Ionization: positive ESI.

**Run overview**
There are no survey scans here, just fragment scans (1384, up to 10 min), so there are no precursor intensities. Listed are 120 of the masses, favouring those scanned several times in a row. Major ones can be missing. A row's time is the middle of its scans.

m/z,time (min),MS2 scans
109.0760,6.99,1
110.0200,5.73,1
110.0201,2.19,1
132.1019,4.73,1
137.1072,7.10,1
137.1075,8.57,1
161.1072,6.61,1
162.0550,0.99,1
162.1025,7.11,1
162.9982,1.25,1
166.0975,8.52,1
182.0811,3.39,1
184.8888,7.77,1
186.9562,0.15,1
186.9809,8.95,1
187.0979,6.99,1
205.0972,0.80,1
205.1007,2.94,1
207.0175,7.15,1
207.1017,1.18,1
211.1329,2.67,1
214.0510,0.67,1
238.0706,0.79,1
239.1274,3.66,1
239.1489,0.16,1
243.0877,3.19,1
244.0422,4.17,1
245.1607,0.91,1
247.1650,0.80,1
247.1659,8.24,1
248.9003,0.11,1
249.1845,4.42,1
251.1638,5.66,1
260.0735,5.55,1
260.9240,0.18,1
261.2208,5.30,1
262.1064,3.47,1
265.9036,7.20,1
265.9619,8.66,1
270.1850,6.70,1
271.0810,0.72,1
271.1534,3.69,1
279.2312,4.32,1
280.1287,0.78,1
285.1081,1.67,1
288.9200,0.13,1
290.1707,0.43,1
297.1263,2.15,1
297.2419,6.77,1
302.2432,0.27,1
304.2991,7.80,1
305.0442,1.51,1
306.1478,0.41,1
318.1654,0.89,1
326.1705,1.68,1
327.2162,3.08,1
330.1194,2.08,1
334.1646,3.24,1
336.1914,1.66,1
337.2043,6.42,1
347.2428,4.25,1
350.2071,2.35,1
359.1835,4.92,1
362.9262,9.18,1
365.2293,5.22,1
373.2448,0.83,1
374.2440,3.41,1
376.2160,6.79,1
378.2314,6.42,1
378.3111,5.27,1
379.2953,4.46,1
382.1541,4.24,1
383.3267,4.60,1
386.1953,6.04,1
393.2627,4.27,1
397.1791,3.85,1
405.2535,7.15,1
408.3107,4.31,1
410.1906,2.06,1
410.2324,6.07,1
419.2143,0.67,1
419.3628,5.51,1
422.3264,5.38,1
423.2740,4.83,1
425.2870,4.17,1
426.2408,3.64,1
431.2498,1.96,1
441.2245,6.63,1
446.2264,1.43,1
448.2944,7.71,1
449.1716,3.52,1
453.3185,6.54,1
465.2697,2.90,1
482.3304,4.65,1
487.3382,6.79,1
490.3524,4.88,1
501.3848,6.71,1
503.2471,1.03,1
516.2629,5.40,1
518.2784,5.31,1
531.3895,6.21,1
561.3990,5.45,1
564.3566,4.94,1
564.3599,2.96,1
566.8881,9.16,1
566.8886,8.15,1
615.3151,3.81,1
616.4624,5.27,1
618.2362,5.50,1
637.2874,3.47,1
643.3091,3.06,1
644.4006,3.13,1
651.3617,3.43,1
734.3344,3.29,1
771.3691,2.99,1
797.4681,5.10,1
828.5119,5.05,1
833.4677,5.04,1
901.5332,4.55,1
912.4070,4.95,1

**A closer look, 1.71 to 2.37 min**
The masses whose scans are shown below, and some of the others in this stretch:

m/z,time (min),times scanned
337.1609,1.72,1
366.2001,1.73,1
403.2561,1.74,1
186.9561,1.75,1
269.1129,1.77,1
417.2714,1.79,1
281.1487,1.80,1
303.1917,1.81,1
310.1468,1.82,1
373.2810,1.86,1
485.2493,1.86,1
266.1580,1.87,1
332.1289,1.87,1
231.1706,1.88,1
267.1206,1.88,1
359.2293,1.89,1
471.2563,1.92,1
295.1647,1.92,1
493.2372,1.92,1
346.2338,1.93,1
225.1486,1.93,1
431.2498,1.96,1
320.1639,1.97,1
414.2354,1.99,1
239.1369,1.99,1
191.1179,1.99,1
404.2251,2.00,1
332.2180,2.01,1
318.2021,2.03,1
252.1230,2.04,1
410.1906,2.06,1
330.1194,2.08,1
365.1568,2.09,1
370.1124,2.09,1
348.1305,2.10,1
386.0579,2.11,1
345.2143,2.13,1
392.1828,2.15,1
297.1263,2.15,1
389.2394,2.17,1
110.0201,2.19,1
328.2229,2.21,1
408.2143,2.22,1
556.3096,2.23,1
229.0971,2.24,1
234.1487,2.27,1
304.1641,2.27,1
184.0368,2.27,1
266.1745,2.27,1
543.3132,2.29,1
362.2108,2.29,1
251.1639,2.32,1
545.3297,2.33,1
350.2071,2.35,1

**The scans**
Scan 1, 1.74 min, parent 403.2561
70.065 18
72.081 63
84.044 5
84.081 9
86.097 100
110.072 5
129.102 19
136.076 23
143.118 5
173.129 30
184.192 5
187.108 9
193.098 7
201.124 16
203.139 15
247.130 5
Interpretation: Likely formula C18H34N4O6 ([M+H]+, ion C18H35N4O6+).
Peak assignments:
70.065: C4H8N+
72.081: C4H10N+
84.044: C4H6NO+
84.081: C5H10N+
86.097: C5H12N+
110.072: C5H8N3+
129.102: C6H13N2O+
136.076: C8H10NO+
143.118: C7H15N2O+
173.129: C8H17N2O2+
187.108: C8H15N2O3+
193.098: C10H13N2O2+
201.124: C9H17N2O3+
203.139: C9H19N2O3+
247.130: C10H19N2O5+ loss of C8H16N2O

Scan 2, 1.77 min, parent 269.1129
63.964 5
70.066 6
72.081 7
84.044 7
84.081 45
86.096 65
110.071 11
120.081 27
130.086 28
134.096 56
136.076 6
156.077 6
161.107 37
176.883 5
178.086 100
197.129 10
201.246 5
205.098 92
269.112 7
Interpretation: Likely formula C12H16N2O5 ([M+H]+, ion C12H17N2O5+).
Peak assignments:
70.066: C4H8N+ loss of C8H9NO5
72.081: C4H10N+ loss of C8H7NO5
84.044: C4H6NO+ loss of C8H11NO4
84.081: C5H10N+ loss of C7H7NO5
86.096: C5H12N+ loss of C7H5NO5
120.081: C8H10N+ loss of C4H7NO5
130.086: C6H12NO2+ loss of C6H5NO3
134.096: C9H12N+ loss of C3H5NO5
136.076: C8H10NO+ loss of C4H7NO4
161.107: C10H13N2+ loss of C2H4O5
178.086: C10H12NO2+ loss of C2H5NO3
197.129: C10H17N2O2+ loss of C2O3
205.098: C11H13N2O2+ loss of CH2O2 + H2O
269.112: C12H17N2O5+ precursor

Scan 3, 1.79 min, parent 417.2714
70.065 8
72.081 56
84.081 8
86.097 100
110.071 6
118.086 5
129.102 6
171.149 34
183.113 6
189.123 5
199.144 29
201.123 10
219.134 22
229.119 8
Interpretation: Likely formula C19H36N4O6 ([M+H]+, ion C19H37N4O6+).
Chance of each structure for C19H36N4O6 [M+H]+:
CCC(C)C(NC(=O)C(NC(=O)C(N)C(C)C)C(C)C)C(=O)NC(CO)C(=O)O (in silico) (0.08)
CC(C)CC(NC(=O)C(NC(=O)C(N)C(C)C)C(C)C)C(=O)NC(CO)C(=O)O (in silico) (0.03)
not listed (0.89)
Peak assignments:
70.065: C4H8N+
72.081: C4H10N+
84.081: C5H10N+
86.097: C5H12N+
110.071: C5H8N3+
118.086: C5H12NO2+
129.102: C6H13N2O+
171.149: C9H19N2O+
183.113: C9H15N2O2+
189.123: C8H17N2O3+
199.144: C10H19N2O2+
201.123: C9H17N2O3+
219.134: C9H19N2O4+ loss of C10H18N2O2
229.119: C10H17N2O4+ loss of C9H20N2O2

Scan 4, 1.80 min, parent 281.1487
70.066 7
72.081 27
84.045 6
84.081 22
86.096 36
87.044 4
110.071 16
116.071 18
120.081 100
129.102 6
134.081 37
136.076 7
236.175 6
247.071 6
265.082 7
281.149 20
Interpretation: Likely formula C14H20N2O4 ([M+H]+, ion C14H21N2O4+).
Chance of each structure for C14H20N2O4 [M+H]+:
COC(=O)C(NC(=O)C(N)Cc1ccccc1)C(C)O (in silico) (0.21)
not listed (0.79)
Peak assignments:
70.066: C4H8N+
72.081: C4H10N+
84.045: C4H6NO+ loss of C10H15NO3
84.081: C5H10N+ loss of C9H11NO4
86.096: C5H12N+ loss of C9H9NO4
87.044: C4H7O2+ loss of C10H14N2O2
116.071: C5H10NO2+ loss of C9H11NO2
120.081: C8H10N+ loss of C6H11NO4
129.102: C6H13N2O+ loss of C8H8O3
134.081: C5H12NO3+ loss of C9H9NO
136.076: C8H10NO+ loss of C6H11NO3
281.149: C14H21N2O4+ precursor

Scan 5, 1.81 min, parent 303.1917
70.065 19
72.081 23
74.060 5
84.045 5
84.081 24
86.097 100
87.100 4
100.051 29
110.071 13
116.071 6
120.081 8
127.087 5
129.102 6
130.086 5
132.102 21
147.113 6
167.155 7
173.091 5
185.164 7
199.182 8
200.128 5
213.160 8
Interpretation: Likely formula C14H26N2O5 ([M+H]+, ion C14H27N2O5+).
Peak assignments:
70.065: C4H8N+
72.081: C4H10N+
74.060: C3H8NO+
84.045: C4H6NO+
84.081: C5H10N+
86.097: C5H12N+
116.071: C5H10NO2+ loss of C9H17NO3
120.081: C8H10N+
127.087: C6H11N2O+ loss of C8H16O4
129.102: C6H13N2O+ loss of C8H14O4
130.086: C6H12NO2+ loss of C8H15NO3
132.102: C6H14NO2+ loss of C8H13NO3
147.113: C6H15N2O2+ loss of C8H12O3
167.155: C10H19N2+ loss of C4H8O5
173.091: C7H13N2O3+ loss of C7H14O2
185.164: C10H21N2O+ loss of C4H6O4
199.182: C11H23N2O+ loss of C3H4O4
200.128: C10H18NO3+ loss of C4H9NO2
213.160: C11H21N2O2+ loss of C3H6O3

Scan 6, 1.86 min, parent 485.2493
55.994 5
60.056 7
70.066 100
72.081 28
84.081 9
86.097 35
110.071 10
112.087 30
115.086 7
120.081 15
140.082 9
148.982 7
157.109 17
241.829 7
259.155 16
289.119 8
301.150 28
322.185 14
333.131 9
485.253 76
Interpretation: Likely Arg-Phe-Tyr, NC(N)=NCCCC(N)C(=O)NC(Cc1ccccc1)C(=O)NC(Cc1ccc(O)cc1)C(=O)O or a close isomer (C24H32N6O5, [M+H]+). Likely class: Polypeptides.
Peak assignments:
70.066: C4H8N+
72.081: C4H10N+
84.081: C5H10N+
86.097: C5H12N+
110.071: C5H8N3+
112.087: C5H10N3+
115.086: C5H11N2O+
120.081: C8H10N+
140.082: C6H10N3O+
157.109: C6H13N4O+
289.119: C15H17N2O4+ loss of C9H16N4O
301.150: C12H21N4O5+ loss of C12H12N2
333.131: C14H17N6O4+ loss of C10H16O
485.253: C24H33N6O5+ precursor

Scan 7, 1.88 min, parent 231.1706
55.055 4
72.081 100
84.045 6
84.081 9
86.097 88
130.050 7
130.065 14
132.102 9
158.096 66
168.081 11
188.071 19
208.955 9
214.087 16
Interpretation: Likely formula C11H22N2O3 ([M+H]+, ion C11H23N2O3+). Likely class: Carboxylic acids and derivatives.
Chance of each structure for C11H22N2O3 [M+H]+:
Valylleucine, CC(C)CC(NC(=O)C(N)C(C)C)C(=O)O (0.20)
ValylIsoleucine, CCC(C)C(NC(=O)C(N)C(C)C)C(=O)O (0.08)
2-(5-aminopentanoylamino)-4-methylpentanoic acid, CC(C)CC(NC(=O)CCCCN)C(=O)O (0.05)
not listed (0.67)
Peak assignments:
55.055: C4H7+ loss of C7H16N2O3
72.081: C4H10N+ loss of C7H13NO3
84.045: C4H6NO+ loss of C7H17NO2
84.081: C5H10N+ loss of C6H13NO3
86.097: C5H12N+ loss of C6H11NO3
130.050: C5H8NO3+ loss of C6H15N
132.102: C6H14NO2+ loss of C5H9NO

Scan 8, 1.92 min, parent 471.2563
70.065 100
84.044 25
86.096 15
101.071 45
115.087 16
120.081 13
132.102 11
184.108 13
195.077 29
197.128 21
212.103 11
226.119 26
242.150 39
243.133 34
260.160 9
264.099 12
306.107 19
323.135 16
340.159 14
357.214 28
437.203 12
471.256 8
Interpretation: Likely formula C20H34N6O7 ([M+H]+, ion C20H35N6O7+).
Chance of each structure for C20H34N6O7 [M+H]+:
CC(C)CC(NC(=O)C(CCC(N)=O)NC(=O)C1CCCN1C(=O)C(N)CC(N)=O)C(=O)O (in silico) (0.09)
CCC(C)C(NC(=O)C(CCC(N)=O)NC(=O)C1CCCN1C(=O)C(N)CC(N)=O)C(=O)O (in silico) (0.04)
not listed (0.87)
Peak assignments:
70.065: C4H8N+
84.044: C4H6NO+
86.096: C5H12N+
101.071: C4H9N2O+
115.087: C5H11N2O+
120.081: C8H10N+
132.102: C6H14NO2+
184.108: C8H14N3O2+
195.077: C9H11N2O3+
197.128: C10H17N2O2+
212.103: C9H14N3O3+
226.119: C10H16N3O3+
242.150: C11H20N3O3+
243.133: C11H19N2O4+
260.160: C11H22N3O4+
264.099: C12H14N3O4+
323.135: C14H19N4O5+ loss of C6H16N2O2
357.214: C16H29N4O5+ loss of C4H6N2O2
471.256: C20H35N6O7+ precursor

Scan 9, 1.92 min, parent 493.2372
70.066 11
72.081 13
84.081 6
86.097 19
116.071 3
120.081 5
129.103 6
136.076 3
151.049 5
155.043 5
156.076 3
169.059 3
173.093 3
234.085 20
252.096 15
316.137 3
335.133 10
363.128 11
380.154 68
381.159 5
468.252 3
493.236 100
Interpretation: Appears at about the same time as scan 8, and the two masses fit one molecule, C20H34N6O7, as [M+H]+ there and [M+Na]+ here. So this ion is probably C20H34N6NaO7+.
Chance of each structure for C20H34N6O7 [M+Na]+:
CCC(C)C(NC(=O)C(CCC(N)=O)NC(=O)C1CCCN1C(=O)C(N)CC(N)=O)C(=O)O (in silico) (0.10)
not listed (0.90)
Peak assignments:
70.066: C4H8N+
72.081: C4H10N+
84.081: C5H10N+
86.097: C5H12N+
116.071: C5H10NO2+
120.081: C8H10N+
129.103: C6H13N2O+
136.076: C8H10NO+
155.043: C4H8N2NaO3+
169.059: C5H10N2NaO3+
173.093: C7H13N2O3+
234.085: C9H13N3NaO3+
252.096: C9H15N3NaO4+
363.128: C14H20N4NaO6+ loss of C6H14N2O
380.154: C14H23N5NaO6+ loss of C6H11NO
493.236: C20H34N6NaO7+ precursor

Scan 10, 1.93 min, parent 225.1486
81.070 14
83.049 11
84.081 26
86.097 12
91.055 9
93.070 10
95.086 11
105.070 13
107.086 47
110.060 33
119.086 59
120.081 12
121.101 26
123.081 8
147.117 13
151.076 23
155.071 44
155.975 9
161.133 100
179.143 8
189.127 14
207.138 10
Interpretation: Precursor ion composition C13H21O3+; no structure assigned.
Peak assignments:
81.070: C6H9+ loss of C7H12O3
83.049: C5H7O+ loss of C8H14O2
91.055: C7H7+ loss of C6H14O3
93.070: C7H9+ loss of C6H12O3
95.086: C7H11+ loss of C6H10O3
105.070: C8H9+ loss of C5H12O3
107.086: C8H11+ loss of C5H10O3
119.086: C9H11+ loss of C4H10O3
121.101: C9H13+ loss of C4H8O3
123.081: C8H11O+ loss of C5H10O2
147.117: C11H15+ loss of C2H6O3
151.076: C9H11O2+ loss of C4H10O
155.071: C8H11O3+ loss of C5H10
161.133: C12H17+ loss of CH2O2 + H2O
179.143: C12H19O+ loss of CH2O2
189.127: C13H17O+ loss of 2 H2O
207.138: C13H19O2+ loss of H2O

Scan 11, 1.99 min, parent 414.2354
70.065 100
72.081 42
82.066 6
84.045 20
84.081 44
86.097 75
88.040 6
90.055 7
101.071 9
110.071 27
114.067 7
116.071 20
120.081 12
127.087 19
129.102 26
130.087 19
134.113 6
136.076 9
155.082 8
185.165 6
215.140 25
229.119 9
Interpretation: Likely formula C18H31N5O6 ([M+H]+, ion C18H32N5O6+). A better scan would help confirm this.
Chance of each structure for C18H31N5O6 [M+H]+:
CCC(C)C(NC(=O)C1CCCN1C(=O)C(N)CC(N)=O)C(=O)NC(C)C(=O)O (in silico) (0.06)
CC(C)CC(NC(=O)C1CCCN1C(=O)C(N)CC(N)=O)C(=O)NC(C)C(=O)O (in silico) (0.05)
not listed (0.89)
Peak assignments:
70.065: C4H8N+
72.081: C4H10N+
82.066: C5H8N+
84.045: C4H6NO+
84.081: C5H10N+
86.097: C5H12N+
88.040: C3H6NO2+
90.055: C3H8NO2+
101.071: C4H9N2O+
110.071: C5H8N3+
114.067: C4H8N3O+
116.071: C5H10NO2+
120.081: C8H10N+
127.087: C6H11N2O+
129.102: C6H13N2O+
130.087: C6H12NO2+
136.076: C8H10NO+
155.082: C7H11N2O2+
185.165: C10H21N2O+
215.140: C10H19N2O3+ loss of C8H13N3O3
229.119: C10H17N2O4+ loss of C8H15N3O2

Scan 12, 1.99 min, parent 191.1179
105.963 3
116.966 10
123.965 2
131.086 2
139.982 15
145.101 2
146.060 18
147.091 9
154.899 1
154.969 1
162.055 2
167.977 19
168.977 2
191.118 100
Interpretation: Mass differences fit C2H7N to 146.060. By mass alone: 147.091 C9H11N2+, 145.101 C11H13+, 131.086 C10H11+.

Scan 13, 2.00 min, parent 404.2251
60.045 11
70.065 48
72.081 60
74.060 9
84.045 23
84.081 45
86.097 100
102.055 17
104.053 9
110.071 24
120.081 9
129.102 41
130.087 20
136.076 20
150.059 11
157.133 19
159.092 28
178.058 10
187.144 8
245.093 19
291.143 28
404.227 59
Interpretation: Tentative composition C18H31N5NaO4+. This ion alone may not settle the call.
Peak assignments:
60.045: C2H6NO+
70.065: C4H8N+
72.081: C4H10N+
74.060: C3H8NO+
84.045: C4H6NO+
84.081: C5H10N+
86.097: C5H12N+
102.055: C4H8NO2+
110.071: C5H8N3+
120.081: C8H10N+
129.102: C6H13N2O+
130.087: C6H12NO2+
136.076: C8H10NO+
157.133: C8H17N2O+
159.092: C10H11N2+
178.058: C6H9N3NaO2+
187.144: C9H19N2O2+
291.143: C12H20N4NaO3+ loss of C6H11NO
404.227: C18H31N5NaO4+ precursor

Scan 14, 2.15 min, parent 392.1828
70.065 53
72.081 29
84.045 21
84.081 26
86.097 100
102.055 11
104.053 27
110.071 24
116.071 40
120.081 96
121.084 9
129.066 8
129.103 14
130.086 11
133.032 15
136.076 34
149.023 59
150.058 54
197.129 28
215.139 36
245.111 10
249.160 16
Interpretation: Tentative composition C16H30N3O6S+.
Peak assignments:
70.065: C4H8N+
72.081: C4H10N+
84.045: C4H6NO+
84.081: C5H10N+
86.097: C5H12N+
102.055: C4H8NO2+
104.053: C4H10NS+
110.071: C5H8N3+
116.071: C5H10NO2+
120.081: C8H10N+
129.066: C5H9N2O2+
129.103: C6H13N2O+
130.086: C6H12NO2+
133.032: C5H9O2S+
136.076: C8H10NO+
149.023: C8H5O3+
150.058: C5H12NO2S+
197.129: C10H17N2O2+ loss of C6H13NO4S
215.139: C10H19N2O3+ loss of C6H11NO3S
245.111: C14H17N2S+
249.160: C14H21N2O2+

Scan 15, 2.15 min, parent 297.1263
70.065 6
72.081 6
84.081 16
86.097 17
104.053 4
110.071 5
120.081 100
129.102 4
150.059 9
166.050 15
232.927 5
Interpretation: Level 3: C14H20N2O3S | [M+H]+ | H-Phe-Met-OH or isomer | CSCCC(NC(=O)C(N)Cc1ccccc1)C(=O)O.
Peak assignments:
70.065: C4H8N+
72.081: C4H10N+
84.081: C5H10N+
86.097: C5H12N+
104.053: C4H10NS+ loss of C10H11NO3
120.081: C8H10N+ loss of C6H11NO3S
150.059: C5H12NO2S+ loss of C9H9NO

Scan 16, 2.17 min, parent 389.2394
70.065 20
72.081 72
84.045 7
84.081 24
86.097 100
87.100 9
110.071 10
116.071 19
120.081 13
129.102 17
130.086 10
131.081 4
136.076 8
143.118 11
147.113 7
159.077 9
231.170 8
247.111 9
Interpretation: Likely formula C17H32N4O6 ([M+H]+, ion C17H33N4O6+).
Peak assignments:
70.065: C4H8N+
72.081: C4H10N+
84.045: C4H6NO+
84.081: C5H10N+
86.097: C5H12N+
110.071: C5H8N3+
116.071: C5H10NO2+
120.081: C8H10N+
129.102: C6H13N2O+
130.086: C6H12NO2+
131.081: C5H11N2O2+
136.076: C8H10NO+
143.118: C7H15N2O+
147.113: C6H15N2O2+
159.077: C6H11N2O3+
231.170: C11H23N2O3+ loss of C6H10N2O3

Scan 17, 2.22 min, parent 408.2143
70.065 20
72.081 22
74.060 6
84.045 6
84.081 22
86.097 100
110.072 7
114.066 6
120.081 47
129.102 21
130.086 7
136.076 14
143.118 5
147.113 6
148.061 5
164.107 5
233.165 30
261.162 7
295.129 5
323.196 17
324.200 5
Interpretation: [M+H]+ of C20H29N3O6; a weak lead is Leu-Glu-Phe, CC(C)CC(N)C(=O)NC(CCC(=O)O)C(=O)NC(Cc1ccccc1)C(=O)O or something close to it.
Peak assignments:
70.065: C4H8N+
72.081: C4H10N+
74.060: C3H8NO+
84.045: C4H6NO+
84.081: C5H10N+
86.097: C5H12N+
110.072: C5H8N3+
114.066: C4H8N3O+
120.081: C8H10N+
129.102: C6H13N2O+
130.086: C6H12NO2+
136.076: C8H10NO+
143.118: C7H15N2O+
147.113: C6H15N2O2+
148.061: C5H10NO4+
164.107: C10H14NO+
233.165: C14H21N2O+ loss of C6H9NO5
295.129: C14H19N2O5+ loss of C6H11NO
323.196: C17H27N2O4+ loss of C3H3NO2

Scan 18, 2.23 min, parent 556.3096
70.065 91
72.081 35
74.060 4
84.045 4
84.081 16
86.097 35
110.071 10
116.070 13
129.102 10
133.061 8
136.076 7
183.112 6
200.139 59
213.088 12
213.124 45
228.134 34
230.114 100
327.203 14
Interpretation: Likely formula C24H41N7O8 ([M+H]+, ion C24H42N7O8+).
Peak assignments:
70.065: C4H8N+
72.081: C4H10N+
74.060: C3H8NO+
84.045: C4H6NO+
84.081: C5H10N+
86.097: C5H12N+
110.071: C5H8N3+
116.070: C5H10NO2+
129.102: C6H13N2O+
133.061: C4H9N2O3+
136.076: C8H10NO+
183.112: C9H15N2O2+
200.139: C9H18N3O2+
213.088: C10H9N6+
213.124: C10H17N2O3+
228.134: C10H18N3O3+
230.114: C9H16N3O4+

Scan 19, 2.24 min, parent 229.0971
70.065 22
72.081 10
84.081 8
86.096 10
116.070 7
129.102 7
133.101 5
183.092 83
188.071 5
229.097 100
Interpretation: Tentative composition C13H13N2O2+.
Chance of each structure for C13H12N2O2 [M+H]+:
CC1=NC(C(=O)O)Cc2c1[nH]c1ccccc21 (0.32)
not listed (0.68)
Peak assignments:
70.065: C4H8N+ loss of C9H5NO2
133.101: C10H13+ loss of C3N2O2
183.092: C12H11N2+ loss of CH2O2
188.071: C11H10NO2+ loss of C2H3N
229.097: C13H13N2O2+ precursor

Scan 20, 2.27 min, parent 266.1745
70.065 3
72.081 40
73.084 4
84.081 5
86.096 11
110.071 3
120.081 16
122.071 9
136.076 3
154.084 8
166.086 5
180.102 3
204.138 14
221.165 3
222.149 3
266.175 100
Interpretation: Composition C15H24NO3+; not identified further. Likely class: Carboxylic acids and derivatives.
Chance of each structure for C15H23NO3 [M+H]+:
oxprenolol, C=CCOc1ccccc1OCC(O)CNC(C)C (0.21)
not listed (0.79)
Peak assignments:
70.065: C4H8N+ loss of C11H16O3
72.081: C4H10N+ loss of C11H14O3
84.081: C5H10N+ loss of C10H14O3
86.096: C5H12N+ loss of C10H12O3
120.081: C8H10N+ loss of C7H14O3
136.076: C8H10NO+ loss of C7H14O2
166.086: C9H12NO2+ loss of C6H12O
180.102: C10H14NO2+ loss of C5H10O
204.138: C13H18NO+ loss of C2H6O2
222.149: C13H20NO2+ loss of C2H4O
266.175: C15H24NO3+ precursor

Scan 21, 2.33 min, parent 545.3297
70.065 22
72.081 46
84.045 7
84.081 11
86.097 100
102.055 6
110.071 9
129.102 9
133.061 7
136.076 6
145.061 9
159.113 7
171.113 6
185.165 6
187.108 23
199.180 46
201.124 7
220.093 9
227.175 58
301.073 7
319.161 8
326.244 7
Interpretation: Tentative composition C24H45N6O8+.
Peak assignments:
70.065: C4H8N+
72.081: C4H10N+
84.045: C4H6NO+
84.081: C5H10N+
86.097: C5H12N+
102.055: C4H8NO2+
110.071: C5H8N3+
129.102: C6H13N2O+
133.061: C4H9N2O3+
136.076: C8H10NO+
145.061: C5H9N2O3+
159.113: C7H15N2O2+
171.113: C8H15N2O2+
185.165: C10H21N2O+
187.108: C8H15N2O3+
199.180: C11H23N2O+
201.124: C9H17N2O3+
220.093: C7H14N3O5+
227.175: C12H23N2O2+
319.161: C12H23N4O6+
326.244: C17H32N3O3+

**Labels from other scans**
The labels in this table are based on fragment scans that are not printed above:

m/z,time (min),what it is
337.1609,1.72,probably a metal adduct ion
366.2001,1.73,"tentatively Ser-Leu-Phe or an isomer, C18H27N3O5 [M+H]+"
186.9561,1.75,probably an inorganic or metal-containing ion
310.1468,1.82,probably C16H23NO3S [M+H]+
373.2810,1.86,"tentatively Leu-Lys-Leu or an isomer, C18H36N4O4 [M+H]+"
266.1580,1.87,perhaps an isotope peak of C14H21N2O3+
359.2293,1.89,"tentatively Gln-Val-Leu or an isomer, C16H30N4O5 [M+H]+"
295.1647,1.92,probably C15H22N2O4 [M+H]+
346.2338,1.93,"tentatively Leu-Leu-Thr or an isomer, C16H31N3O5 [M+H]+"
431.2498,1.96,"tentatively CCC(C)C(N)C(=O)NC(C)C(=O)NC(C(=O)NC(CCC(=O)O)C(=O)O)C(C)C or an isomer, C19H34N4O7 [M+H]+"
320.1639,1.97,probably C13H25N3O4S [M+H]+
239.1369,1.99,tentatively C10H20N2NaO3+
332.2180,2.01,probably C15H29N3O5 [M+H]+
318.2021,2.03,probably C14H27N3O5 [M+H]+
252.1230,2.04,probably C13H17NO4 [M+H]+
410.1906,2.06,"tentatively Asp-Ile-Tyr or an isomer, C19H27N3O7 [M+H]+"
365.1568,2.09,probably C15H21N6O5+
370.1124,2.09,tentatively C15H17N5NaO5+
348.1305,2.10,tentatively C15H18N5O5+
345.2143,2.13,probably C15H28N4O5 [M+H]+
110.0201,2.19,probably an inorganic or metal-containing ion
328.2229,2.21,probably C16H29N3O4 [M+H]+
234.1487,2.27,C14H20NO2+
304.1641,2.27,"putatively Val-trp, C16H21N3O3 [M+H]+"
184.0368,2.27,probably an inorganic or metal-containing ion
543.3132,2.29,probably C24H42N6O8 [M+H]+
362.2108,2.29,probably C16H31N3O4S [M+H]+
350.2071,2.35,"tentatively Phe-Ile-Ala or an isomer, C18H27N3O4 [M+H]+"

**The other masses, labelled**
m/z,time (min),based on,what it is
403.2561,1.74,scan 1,probably C18H34N4O6 [M+H]+
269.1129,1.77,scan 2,probably C12H16N2O5 [M+H]+
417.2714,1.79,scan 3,probably C19H36N4O6 [M+H]+
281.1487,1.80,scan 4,probably C14H20N2O4 [M+H]+
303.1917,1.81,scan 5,probably C14H26N2O5 [M+H]+
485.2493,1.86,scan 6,"likely Arg-Phe-Tyr or an isomer, C24H32N6O5 [M+H]+"
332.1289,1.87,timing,probably [M+Na]+ of the molecule that gives 310.1468 (C16H23NO3S)
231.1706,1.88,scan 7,probably C11H22N2O3 [M+H]+
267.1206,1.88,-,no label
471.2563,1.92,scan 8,probably C20H34N6O7 [M+H]+
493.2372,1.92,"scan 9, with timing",probably [M+Na]+ of the molecule that gives 471.2563 (C20H34N6O7)
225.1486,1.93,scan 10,C13H21O3+
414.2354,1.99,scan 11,probably C18H31N5O6 [M+H]+
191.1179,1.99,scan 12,no label
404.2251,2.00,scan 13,tentatively C18H31N5NaO4+
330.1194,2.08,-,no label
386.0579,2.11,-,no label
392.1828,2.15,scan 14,tentatively C16H30N3O6S+
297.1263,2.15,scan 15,"tentatively H-Phe-Met-OH or an isomer, C14H20N2O3S [M+H]+"
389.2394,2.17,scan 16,probably C17H32N4O6 [M+H]+
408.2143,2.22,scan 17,"tentatively Leu-Glu-Phe or an isomer, C20H29N3O6 [M+H]+"
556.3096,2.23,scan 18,probably C24H41N7O8 [M+H]+
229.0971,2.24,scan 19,tentatively C13H13N2O2+
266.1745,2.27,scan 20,C15H24NO3+
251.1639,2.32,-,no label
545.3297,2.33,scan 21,tentatively C24H45N6O8+

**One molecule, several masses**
- At 1.82 min, 2 masses probably come from one molecule, C16H23NO3S: 310.1468 [M+H]+ and 332.1289 [M+Na]+.
- At 1.92 min, 2 masses probably come from one molecule, C20H34N6O7: 471.2563 [M+H]+ and 493.2372 [M+Na]+.